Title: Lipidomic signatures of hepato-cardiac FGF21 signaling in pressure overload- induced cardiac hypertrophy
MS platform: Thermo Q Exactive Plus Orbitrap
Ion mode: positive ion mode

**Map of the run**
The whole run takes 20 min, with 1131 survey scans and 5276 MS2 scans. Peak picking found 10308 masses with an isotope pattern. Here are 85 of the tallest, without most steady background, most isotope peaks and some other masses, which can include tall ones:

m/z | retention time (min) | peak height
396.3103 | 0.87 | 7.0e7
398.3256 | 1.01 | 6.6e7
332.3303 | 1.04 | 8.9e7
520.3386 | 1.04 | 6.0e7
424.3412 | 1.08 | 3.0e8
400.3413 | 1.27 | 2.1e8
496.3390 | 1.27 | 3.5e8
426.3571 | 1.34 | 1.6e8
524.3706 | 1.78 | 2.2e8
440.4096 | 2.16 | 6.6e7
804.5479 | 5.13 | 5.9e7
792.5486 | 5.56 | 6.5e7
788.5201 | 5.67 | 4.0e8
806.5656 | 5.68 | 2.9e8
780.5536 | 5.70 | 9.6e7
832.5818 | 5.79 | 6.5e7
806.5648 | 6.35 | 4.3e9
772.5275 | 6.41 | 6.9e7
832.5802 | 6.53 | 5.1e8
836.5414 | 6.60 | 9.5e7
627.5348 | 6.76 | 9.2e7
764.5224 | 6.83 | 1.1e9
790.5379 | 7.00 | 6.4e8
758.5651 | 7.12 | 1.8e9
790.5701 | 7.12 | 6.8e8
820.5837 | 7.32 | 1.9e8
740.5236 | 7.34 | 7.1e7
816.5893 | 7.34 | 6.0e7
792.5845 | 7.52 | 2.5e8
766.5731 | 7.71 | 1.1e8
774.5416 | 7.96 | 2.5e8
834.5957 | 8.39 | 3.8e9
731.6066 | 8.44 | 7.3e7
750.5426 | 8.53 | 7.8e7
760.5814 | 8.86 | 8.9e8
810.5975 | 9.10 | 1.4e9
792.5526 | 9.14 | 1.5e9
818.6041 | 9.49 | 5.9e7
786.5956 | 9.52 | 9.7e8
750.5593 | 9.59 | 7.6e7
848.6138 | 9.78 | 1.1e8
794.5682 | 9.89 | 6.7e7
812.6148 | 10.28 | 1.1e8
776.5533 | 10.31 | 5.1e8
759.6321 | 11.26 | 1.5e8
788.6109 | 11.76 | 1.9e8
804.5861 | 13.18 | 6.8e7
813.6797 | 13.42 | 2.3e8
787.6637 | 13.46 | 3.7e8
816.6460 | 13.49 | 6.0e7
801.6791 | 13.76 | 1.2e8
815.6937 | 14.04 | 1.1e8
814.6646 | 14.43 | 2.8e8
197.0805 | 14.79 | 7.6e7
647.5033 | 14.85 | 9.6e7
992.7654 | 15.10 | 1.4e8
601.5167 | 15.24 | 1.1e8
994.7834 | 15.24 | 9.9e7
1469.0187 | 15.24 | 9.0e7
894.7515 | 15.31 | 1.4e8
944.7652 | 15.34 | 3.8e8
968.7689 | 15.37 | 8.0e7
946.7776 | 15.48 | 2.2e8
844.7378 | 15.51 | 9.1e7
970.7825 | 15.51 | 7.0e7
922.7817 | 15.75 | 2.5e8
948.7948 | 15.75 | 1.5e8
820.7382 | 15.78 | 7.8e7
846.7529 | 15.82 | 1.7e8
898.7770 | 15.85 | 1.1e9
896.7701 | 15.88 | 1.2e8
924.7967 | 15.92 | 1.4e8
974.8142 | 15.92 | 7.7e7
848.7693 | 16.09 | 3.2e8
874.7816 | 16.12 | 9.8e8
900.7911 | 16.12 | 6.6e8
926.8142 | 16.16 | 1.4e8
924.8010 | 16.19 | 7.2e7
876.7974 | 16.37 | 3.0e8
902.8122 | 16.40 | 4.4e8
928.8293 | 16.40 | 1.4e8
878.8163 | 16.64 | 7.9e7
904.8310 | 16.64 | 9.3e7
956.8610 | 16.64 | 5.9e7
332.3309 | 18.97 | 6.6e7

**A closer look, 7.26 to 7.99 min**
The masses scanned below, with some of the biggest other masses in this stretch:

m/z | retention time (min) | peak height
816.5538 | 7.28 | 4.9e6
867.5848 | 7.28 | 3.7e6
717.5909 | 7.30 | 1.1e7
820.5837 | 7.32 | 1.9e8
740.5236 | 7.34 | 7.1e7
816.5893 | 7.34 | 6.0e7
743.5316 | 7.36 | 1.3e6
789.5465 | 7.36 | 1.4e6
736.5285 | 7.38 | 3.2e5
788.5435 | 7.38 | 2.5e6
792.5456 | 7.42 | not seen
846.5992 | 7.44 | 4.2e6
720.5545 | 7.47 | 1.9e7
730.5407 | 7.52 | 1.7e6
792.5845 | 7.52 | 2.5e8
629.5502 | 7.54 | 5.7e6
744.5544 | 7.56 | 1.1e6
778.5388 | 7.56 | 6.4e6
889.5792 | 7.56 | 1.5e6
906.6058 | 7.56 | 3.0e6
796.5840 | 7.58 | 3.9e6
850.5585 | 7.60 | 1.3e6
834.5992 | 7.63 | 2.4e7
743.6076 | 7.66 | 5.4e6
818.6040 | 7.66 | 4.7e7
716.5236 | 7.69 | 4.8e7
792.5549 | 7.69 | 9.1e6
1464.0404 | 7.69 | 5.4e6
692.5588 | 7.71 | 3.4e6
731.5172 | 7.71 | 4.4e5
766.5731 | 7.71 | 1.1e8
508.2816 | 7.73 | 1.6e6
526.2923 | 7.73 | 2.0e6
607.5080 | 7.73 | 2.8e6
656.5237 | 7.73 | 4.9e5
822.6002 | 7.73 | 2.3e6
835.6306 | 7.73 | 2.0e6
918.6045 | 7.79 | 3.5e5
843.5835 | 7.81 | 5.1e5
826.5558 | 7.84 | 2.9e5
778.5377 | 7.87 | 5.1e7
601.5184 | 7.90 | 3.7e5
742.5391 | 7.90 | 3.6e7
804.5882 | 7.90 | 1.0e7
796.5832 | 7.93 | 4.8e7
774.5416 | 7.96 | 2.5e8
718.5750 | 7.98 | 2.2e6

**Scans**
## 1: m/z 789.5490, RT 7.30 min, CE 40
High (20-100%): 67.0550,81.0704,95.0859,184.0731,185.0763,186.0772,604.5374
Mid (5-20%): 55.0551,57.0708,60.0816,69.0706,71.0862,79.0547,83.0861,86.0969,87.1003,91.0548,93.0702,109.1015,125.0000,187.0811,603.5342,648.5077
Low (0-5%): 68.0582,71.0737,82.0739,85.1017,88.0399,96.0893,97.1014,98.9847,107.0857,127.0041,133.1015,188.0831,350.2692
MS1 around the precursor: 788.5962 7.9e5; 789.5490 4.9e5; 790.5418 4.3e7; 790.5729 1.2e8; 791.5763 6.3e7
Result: Likely the lipid PS 36:2 (C42H78NO10P, [M+H]+). What was isolated is the M+1 isotope of that ion.

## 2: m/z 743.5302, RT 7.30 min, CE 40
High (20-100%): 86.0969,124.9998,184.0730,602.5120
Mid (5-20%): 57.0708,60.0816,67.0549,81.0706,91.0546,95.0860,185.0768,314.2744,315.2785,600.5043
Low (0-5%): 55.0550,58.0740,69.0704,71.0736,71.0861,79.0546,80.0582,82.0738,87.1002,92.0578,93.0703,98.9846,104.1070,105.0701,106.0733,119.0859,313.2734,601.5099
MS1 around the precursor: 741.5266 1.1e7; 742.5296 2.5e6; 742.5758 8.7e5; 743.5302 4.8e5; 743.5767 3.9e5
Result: Best ion formula, uncertain: C40H76N2O8P+.
Annotated peaks:
m/z 57.0708 C4H9+
m/z 60.0816 C3H10N+
m/z 67.0549 C5H7+
m/z 81.0706 C6H9+
m/z 86.0969 C5H12N+
m/z 91.0546 C7H7+
m/z 95.0860 C7H11+
m/z 105.0701 C8H9+
m/z 124.9998 C2H6O4P+
m/z 184.0730 C5H15NO4P+
m/z 313.2734 C19H37O3+

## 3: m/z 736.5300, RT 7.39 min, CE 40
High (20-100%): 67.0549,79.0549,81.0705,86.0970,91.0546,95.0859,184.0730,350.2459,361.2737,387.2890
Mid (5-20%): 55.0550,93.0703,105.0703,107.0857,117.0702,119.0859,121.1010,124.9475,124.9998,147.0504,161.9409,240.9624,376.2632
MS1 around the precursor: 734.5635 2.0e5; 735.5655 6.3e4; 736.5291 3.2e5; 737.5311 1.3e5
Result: ether phosphatidylcholine; PC O-34:6; C42H74NO7P; [M+H]+. Sum composition; the individual chains are not resolved.
Annotated peaks:
m/z 55.0550 C4H7+
m/z 67.0549 C5H7+
m/z 79.0549 C6H7+
m/z 81.0705 C6H9+
m/z 86.0970 C5H12N+
m/z 91.0546 C7H7+
m/z 93.0703 C7H9+
m/z 95.0859 C7H11+
m/z 105.0703 C8H9+
m/z 107.0857 C8H11+
m/z 117.0702 C9H9+
m/z 119.0859 C9H11+
m/z 121.1010 C9H13+
m/z 124.9998 C2H6O4P+
m/z 184.0730 C5H15NO4P+
m/z 350.2459 C17H37NO4P+
m/z 361.2737 C23H37O3+
m/z 387.2890 C25H39O3+

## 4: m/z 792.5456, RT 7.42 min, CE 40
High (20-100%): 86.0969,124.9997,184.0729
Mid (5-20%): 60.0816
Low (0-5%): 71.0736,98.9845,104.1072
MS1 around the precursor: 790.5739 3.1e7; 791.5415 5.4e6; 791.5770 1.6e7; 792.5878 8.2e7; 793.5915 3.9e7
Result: By mass alone: 86.0969 C5H12N+, 60.0816 C3H10N+.

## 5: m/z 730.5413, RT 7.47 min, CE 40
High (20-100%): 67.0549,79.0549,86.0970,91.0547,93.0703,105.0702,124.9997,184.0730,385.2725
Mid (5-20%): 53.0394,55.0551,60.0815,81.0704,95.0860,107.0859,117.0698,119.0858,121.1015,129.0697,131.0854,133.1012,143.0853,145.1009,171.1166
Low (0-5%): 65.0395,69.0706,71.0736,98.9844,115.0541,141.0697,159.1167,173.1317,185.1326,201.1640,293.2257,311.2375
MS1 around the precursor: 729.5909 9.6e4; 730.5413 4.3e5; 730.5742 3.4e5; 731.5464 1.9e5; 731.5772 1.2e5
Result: phosphatidylcholine; PC 32:2; C40H76NO8P; [M+H]+. Sum composition; the individual chains are not resolved.
Annotated peaks:
m/z 53.0394 C4H5+
m/z 55.0551 C4H7+
m/z 60.0815 C3H10N+
m/z 67.0549 C5H7+
m/z 79.0549 C6H7+
m/z 81.0704 C6H9+
m/z 86.0970 C5H12N+
m/z 91.0547 C7H7+
m/z 93.0703 C7H9+
m/z 95.0860 C7H11+
m/z 98.9844 H4O4P+
m/z 105.0702 C8H9+
m/z 107.0859 C8H11+
m/z 117.0698 C9H9+
m/z 119.0858 C9H11+
m/z 121.1015 C9H13+
m/z 124.9997 C2H6O4P+
m/z 129.0697 C10H9+
m/z 131.0854 C10H11+
m/z 133.1012 C10H13+
m/z 141.0697 C11H9+
m/z 143.0853 C11H11+
m/z 145.1009 C11H13+
m/z 171.1166 C13H15+
m/z 184.0730 C5H15NO4P+
m/z 385.2725 C18H42O6P+

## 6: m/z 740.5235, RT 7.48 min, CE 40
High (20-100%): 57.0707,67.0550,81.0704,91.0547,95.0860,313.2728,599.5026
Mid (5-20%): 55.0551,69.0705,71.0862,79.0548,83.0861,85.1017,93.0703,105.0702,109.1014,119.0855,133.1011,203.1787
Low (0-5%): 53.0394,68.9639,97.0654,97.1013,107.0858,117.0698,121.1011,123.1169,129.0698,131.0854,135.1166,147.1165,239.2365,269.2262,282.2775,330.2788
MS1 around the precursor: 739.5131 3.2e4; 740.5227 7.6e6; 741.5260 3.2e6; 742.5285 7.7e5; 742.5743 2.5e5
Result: [M+H]+ of PE 36:4, C41H74NO8P (rule-based lipid annotation).
Annotated peaks:
m/z 55.0551 C4H7+
m/z 57.0707 C4H9+
m/z 67.0550 C5H7+
m/z 69.0705 C5H9+
m/z 71.0862 C5H11+
m/z 79.0548 C6H7+
m/z 81.0704 C6H9+
m/z 83.0861 C6H11+
m/z 85.1017 C6H13+
m/z 91.0547 C7H7+
m/z 93.0703 C7H9+
m/z 95.0860 C7H11+
m/z 105.0702 C8H9+
m/z 109.1014 C8H13+
m/z 117.0698 C9H9+
m/z 119.0855 C9H11+
m/z 133.1011 C10H13+
m/z 599.5026 C39H67O4+ (C2H8NO4P lost)

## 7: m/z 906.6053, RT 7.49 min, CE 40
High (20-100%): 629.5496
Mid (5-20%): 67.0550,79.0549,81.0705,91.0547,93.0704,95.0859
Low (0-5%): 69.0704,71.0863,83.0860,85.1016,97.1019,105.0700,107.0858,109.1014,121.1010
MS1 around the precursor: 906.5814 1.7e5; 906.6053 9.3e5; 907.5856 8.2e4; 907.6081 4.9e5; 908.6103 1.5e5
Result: Level 3: PI 38:3 | C47H85O13P | [M+NH4]+.
Annotated peaks:
m/z 67.0550 C5H7+
m/z 71.0863 C5H11+
m/z 79.0549 C6H7+
m/z 81.0705 C6H9+
m/z 91.0547 C7H7+
m/z 93.0704 C7H9+
m/z 95.0859 C7H11+
m/z 629.5496 C41H73O4+

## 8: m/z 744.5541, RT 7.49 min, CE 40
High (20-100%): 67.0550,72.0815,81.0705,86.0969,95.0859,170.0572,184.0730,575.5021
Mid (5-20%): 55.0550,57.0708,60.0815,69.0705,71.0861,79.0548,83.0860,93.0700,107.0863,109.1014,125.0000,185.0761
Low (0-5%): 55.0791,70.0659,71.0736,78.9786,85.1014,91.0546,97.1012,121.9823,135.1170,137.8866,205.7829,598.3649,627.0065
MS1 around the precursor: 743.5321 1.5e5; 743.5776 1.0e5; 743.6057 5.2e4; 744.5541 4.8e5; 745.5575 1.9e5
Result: The ion is C41H79NO8P+. Class: Glycerophospholipids.
Annotated peaks:
m/z 55.0550 C4H7+
m/z 57.0708 C4H9+
m/z 60.0815 C3H10N+
m/z 67.0550 C5H7+
m/z 69.0705 C5H9+
m/z 70.0659 C4H8N+
m/z 71.0861 C5H11+
m/z 72.0815 C4H10N+
m/z 79.0548 C6H7+
m/z 81.0705 C6H9+
m/z 83.0860 C6H11+
m/z 85.1014 C6H13+
m/z 86.0969 C5H12N+
m/z 91.0546 C7H7+
m/z 93.0700 C7H9+
m/z 95.0859 C7H11+
m/z 107.0863 C8H11+
m/z 109.1014 C8H13+
m/z 125.0000 C2H6O4P+
m/z 170.0572 C8H10O4+•
m/z 184.0730 C5H15NO4P+
m/z 575.5021 C37H67O4+ (C4H12NO4P lost)

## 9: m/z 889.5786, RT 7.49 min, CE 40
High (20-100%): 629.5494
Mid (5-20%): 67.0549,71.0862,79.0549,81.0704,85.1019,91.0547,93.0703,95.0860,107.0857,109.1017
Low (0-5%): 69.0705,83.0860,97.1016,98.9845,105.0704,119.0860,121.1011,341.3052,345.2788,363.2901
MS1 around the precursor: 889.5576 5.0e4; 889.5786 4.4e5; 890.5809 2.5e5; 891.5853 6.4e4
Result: Elutes with scan 7, and together they fit one molecule, C47H85O13P, as [M+NH4]+ there and [M+H]+ here. That would make the ion C47H86O13P+.
Annotated peaks:
m/z 67.0549 C5H7+
m/z 69.0705 C5H9+
m/z 71.0862 C5H11+
m/z 79.0549 C6H7+
m/z 81.0704 C6H9+
m/z 83.0860 C6H11+
m/z 85.1019 C6H13+
m/z 91.0547 C7H7+
m/z 93.0703 C7H9+
m/z 95.0860 C7H11+
m/z 107.0857 C8H11+
m/z 109.1017 C8H13+
m/z 121.1011 C9H13+
m/z 629.5494 C41H73O4+

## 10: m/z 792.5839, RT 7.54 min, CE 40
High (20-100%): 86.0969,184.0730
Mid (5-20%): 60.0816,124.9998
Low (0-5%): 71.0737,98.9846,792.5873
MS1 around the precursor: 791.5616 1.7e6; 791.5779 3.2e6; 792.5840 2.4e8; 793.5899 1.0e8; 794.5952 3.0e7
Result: Lipid PC O-38:6 (C46H82NO7P, [M+H]+); chains and positions are not fixed.
Annotated peaks:
m/z 60.0816 C3H10N+
m/z 86.0969 C5H12N+
m/z 124.9998 C2H6O4P+
m/z 184.0730 C5H15NO4P+
m/z 792.5873 precursor

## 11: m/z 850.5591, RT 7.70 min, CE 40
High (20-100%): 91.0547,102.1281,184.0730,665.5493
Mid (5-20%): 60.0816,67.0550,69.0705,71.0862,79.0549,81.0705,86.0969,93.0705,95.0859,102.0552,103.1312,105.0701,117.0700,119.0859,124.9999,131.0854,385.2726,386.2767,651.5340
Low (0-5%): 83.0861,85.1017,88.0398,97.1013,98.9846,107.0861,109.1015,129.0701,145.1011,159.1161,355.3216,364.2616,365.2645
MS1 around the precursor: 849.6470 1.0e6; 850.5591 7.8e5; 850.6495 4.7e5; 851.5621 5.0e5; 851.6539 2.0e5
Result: Level 3: PS 41:6 | C47H80NO10P | [M+H]+.
Annotated peaks:
m/z 67.0550 C5H7+
m/z 69.0705 C5H9+
m/z 71.0862 C5H11+
m/z 79.0549 C6H7+
m/z 81.0705 C6H9+
m/z 83.0861 C6H11+
m/z 85.1017 C6H13+
m/z 91.0547 C7H7+
m/z 93.0705 C7H9+
m/z 95.0859 C7H11+
m/z 102.0552 C4H8NO2+
m/z 102.1281 C6H16N+
m/z 105.0701 C8H9+
m/z 109.1015 C8H13+
m/z 117.0700 C9H9+
m/z 119.0859 C9H11+
m/z 131.0854 C10H11+
m/z 364.2616 C18H39NO4P+
m/z 385.2726 C18H42O6P+

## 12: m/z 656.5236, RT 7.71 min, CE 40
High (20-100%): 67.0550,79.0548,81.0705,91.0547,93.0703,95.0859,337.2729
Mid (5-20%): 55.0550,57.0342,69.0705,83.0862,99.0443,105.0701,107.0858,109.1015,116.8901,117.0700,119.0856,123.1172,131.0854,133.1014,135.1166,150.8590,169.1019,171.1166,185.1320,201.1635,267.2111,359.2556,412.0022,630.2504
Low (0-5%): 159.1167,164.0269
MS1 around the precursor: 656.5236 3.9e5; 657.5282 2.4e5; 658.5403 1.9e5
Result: Likely formula C41H66O5 ([M+NH4]+, ion C41H70NO5+). Class: Glycerolipids.
Annotated peaks:
m/z 55.0550 C4H7+
m/z 57.0342 C3H5O+
m/z 67.0550 C5H7+
m/z 69.0705 C5H9+
m/z 79.0548 C6H7+
m/z 81.0705 C6H9+
m/z 83.0862 C6H11+
m/z 91.0547 C7H7+
m/z 93.0703 C7H9+
m/z 95.0859 C7H11+
m/z 99.0443 C5H7O2+
m/z 105.0701 C8H9+
m/z 107.0858 C8H11+
m/z 109.1015 C8H13+
m/z 117.0700 C9H9+
m/z 119.0856 C9H11+
m/z 123.1172 C9H15+
m/z 131.0854 C10H11+
m/z 133.1014 C10H13+
m/z 135.1166 C10H15+
m/z 159.1167 C12H15+
m/z 169.1019 C13H13+
m/z 171.1166 C13H15+
m/z 185.1320 C14H17+
m/z 201.1635 C15H21+
m/z 267.2111 C20H27+
m/z 337.2729 C21H37O3+

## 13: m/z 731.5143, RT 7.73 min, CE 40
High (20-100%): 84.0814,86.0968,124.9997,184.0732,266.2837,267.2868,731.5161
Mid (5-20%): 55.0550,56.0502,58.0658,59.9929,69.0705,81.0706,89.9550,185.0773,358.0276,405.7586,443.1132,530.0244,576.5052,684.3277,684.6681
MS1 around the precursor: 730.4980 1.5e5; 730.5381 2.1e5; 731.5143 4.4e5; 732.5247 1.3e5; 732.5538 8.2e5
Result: By mass alone: 86.0968 C5H12N+, 84.0814 C5H10N+, 81.0706 C6H9+, 69.0705 C5H9+, 58.0658 C3H8N+, 56.0502 C3H6N+, 55.0550 C4H7+. Commonly read as 84.0814 (lysine or pipecolate immonium), though other structures fit.

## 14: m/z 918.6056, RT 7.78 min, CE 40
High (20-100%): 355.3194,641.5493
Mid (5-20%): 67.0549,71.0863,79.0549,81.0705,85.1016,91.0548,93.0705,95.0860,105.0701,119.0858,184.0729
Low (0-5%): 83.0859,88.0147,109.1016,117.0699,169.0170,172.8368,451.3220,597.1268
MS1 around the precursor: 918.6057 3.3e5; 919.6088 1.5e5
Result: Level 3: PI 39:4 | C48H85O13P | [M+NH4]+.
Annotated peaks:
m/z 67.0549 C5H7+
m/z 71.0863 C5H11+
m/z 79.0549 C6H7+
m/z 81.0705 C6H9+
m/z 85.1016 C6H13+
m/z 91.0548 C7H7+
m/z 93.0705 C7H9+
m/z 95.0860 C7H11+
m/z 105.0701 C8H9+
m/z 109.1016 C8H13+
m/z 117.0699 C9H9+
m/z 119.0858 C9H11+
m/z 641.5493 C42H73O4+

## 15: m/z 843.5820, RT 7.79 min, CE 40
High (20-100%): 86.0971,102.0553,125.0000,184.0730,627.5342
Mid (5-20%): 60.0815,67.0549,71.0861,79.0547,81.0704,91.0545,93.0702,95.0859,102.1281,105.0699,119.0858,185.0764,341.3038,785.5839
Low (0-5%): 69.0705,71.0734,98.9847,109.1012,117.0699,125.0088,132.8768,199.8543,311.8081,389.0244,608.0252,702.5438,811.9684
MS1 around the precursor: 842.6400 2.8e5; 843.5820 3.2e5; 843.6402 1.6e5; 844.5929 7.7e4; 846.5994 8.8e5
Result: A weak lead: PS 39:4, C45H80NO10P, [M+NH4]+. Another ion of the same compound would help confirm this.
Annotated peaks:
m/z 60.0815 C3H10N+
m/z 67.0549 C5H7+
m/z 69.0705 C5H9+
m/z 71.0861 C5H11+
m/z 79.0547 C6H7+
m/z 81.0704 C6H9+
m/z 86.0971 C5H12N+
m/z 91.0545 C7H7+
m/z 93.0702 C7H9+
m/z 95.0859 C7H11+
m/z 102.0553 C4H8NO2+
m/z 102.1281 C6H16N+
m/z 105.0699 C8H9+
m/z 119.0858 C9H11+
m/z 125.0000 C2H6O4P+
m/z 184.0730 C5H15NO4P+
m/z 702.5438 C39H77NO7P+ (C6H7NO3 lost)
m/z 785.5839 C43H82N2O8P+ (C2H2O2 lost)

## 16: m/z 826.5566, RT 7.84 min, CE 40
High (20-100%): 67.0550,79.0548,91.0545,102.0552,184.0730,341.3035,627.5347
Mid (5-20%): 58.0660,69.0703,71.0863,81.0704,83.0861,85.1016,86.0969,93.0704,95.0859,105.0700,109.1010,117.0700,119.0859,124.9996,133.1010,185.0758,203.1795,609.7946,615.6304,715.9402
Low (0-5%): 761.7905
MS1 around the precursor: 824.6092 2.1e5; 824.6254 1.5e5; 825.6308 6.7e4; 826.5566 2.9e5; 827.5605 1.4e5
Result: Comes out with scan 15, and together they fit one molecule, C45H80NO10P, as [M+NH4]+ there and [M+H]+ here. The ion is then C45H81NO10P+.
Annotated peaks:
m/z 58.0660 C3H8N+
m/z 67.0550 C5H7+
m/z 69.0703 C5H9+
m/z 71.0863 C5H11+
m/z 79.0548 C6H7+
m/z 81.0704 C6H9+
m/z 83.0861 C6H11+
m/z 85.1016 C6H13+
m/z 86.0969 C5H12N+
m/z 91.0545 C7H7+
m/z 93.0704 C7H9+
m/z 95.0859 C7H11+
m/z 102.0552 C4H8NO2+
m/z 105.0700 C8H9+
m/z 109.1010 C8H13+
m/z 117.0700 C9H9+
m/z 119.0859 C9H11+
m/z 124.9996 C2H6O4P+
m/z 133.1010 C10H13+
m/z 184.0730 C5H15NO4P+
m/z 203.1795 C15H23+
m/z 627.5347 C41H71O4+ (C4H10NO6P lost)

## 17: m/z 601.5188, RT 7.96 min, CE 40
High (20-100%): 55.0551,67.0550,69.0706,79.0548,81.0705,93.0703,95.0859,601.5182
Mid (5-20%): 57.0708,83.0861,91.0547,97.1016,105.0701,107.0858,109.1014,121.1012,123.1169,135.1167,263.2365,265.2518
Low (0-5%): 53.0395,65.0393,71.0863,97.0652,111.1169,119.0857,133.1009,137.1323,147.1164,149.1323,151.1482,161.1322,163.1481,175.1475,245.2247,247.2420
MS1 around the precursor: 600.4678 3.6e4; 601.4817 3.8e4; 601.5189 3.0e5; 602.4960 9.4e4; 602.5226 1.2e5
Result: The ion is C39H69O4+. Class: Glycerolipids.
Annotated peaks:
m/z 53.0395 C4H5+
m/z 55.0551 C4H7+
m/z 57.0708 C4H9+
m/z 65.0393 C5H5+
m/z 67.0550 C5H7+
m/z 69.0706 C5H9+
m/z 71.0863 C5H11+
m/z 79.0548 C6H7+
m/z 81.0705 C6H9+
m/z 83.0861 C6H11+
m/z 91.0547 C7H7+
m/z 93.0703 C7H9+
m/z 95.0859 C7H11+
m/z 97.1016 C7H13+
m/z 105.0701 C8H9+
m/z 107.0858 C8H11+
m/z 109.1014 C8H13+
m/z 111.1169 C8H15+
m/z 119.0857 C9H11+
m/z 121.1012 C9H13+
m/z 123.1169 C9H15+
m/z 133.1009 C10H13+
m/z 135.1167 C10H15+
m/z 149.1323 C11H17+
m/z 263.2365 C18H31O+
m/z 601.5182 precursor

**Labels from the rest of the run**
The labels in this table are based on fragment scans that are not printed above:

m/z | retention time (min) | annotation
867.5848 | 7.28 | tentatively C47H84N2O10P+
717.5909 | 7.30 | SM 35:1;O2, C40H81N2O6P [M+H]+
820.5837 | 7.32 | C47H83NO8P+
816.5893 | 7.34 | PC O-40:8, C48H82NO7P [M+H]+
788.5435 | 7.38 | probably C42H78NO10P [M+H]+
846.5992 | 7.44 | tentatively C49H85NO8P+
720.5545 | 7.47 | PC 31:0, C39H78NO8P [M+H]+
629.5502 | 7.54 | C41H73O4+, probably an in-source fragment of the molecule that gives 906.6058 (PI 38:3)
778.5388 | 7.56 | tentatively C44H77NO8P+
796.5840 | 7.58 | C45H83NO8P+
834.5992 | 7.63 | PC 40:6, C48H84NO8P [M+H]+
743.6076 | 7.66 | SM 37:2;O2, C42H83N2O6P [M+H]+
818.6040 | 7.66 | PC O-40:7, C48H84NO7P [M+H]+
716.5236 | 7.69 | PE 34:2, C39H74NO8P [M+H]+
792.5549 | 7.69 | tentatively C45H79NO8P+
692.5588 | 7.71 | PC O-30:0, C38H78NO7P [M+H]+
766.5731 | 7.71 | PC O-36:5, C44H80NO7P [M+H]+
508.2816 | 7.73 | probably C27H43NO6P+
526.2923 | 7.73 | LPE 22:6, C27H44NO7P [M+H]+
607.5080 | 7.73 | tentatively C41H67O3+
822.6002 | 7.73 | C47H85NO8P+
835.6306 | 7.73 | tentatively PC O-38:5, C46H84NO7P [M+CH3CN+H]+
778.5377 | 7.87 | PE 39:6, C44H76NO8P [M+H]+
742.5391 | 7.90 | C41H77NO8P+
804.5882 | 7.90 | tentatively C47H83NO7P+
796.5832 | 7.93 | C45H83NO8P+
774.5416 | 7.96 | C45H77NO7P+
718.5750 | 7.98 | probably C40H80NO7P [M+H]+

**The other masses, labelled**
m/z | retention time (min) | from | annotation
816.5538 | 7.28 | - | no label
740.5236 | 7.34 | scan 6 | PE 36:4, C41H74NO8P [M+H]+
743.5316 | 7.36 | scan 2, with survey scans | probably an isotope peak of 740.5236, and not the ion that its scan alone suggests
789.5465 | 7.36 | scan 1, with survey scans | probably an isotope peak of 788.5435
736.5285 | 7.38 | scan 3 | PC O-34:6, C42H74NO7P [M+H]+
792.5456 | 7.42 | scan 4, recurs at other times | no label (perhaps background, or a peak's tail)
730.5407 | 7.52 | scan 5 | PC 32:2, C40H76NO8P [M+H]+
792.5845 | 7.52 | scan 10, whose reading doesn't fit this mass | no label
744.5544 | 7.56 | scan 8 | C41H79NO8P+
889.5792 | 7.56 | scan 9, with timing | probably [M+H]+ of the molecule that gives 906.6058 (PI 38:3)
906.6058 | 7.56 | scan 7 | PI 38:3, C47H85O13P [M+NH4]+
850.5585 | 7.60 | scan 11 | PS 41:6, C47H80NO10P [M+H]+
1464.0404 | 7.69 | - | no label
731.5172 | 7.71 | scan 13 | no label
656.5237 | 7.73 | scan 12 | probably C41H66O5 [M+NH4]+
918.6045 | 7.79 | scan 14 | PI 39:4, C48H85O13P [M+NH4]+
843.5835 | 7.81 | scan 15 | tentatively PS 39:4, C45H80NO10P [M+NH4]+
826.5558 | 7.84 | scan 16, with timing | probably [M+H]+ of the molecule that gives 843.5835 (tentatively PS 39:4)
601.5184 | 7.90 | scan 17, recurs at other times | C39H69O4+ (perhaps background, or a peak's tail)

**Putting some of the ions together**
- At 7.56 min, 3 masses probably come from one molecule, PI 38:3 (C47H85O13P): 906.6058 [M+NH4]+, 889.5792 [M+H]+ and 629.5502 fragment.
- At 7.81 min, 2 masses probably come from one molecule, tentatively PS 39:4 (C45H80NO10P): 843.5835 [M+NH4]+ and 826.5558 [M+H]+.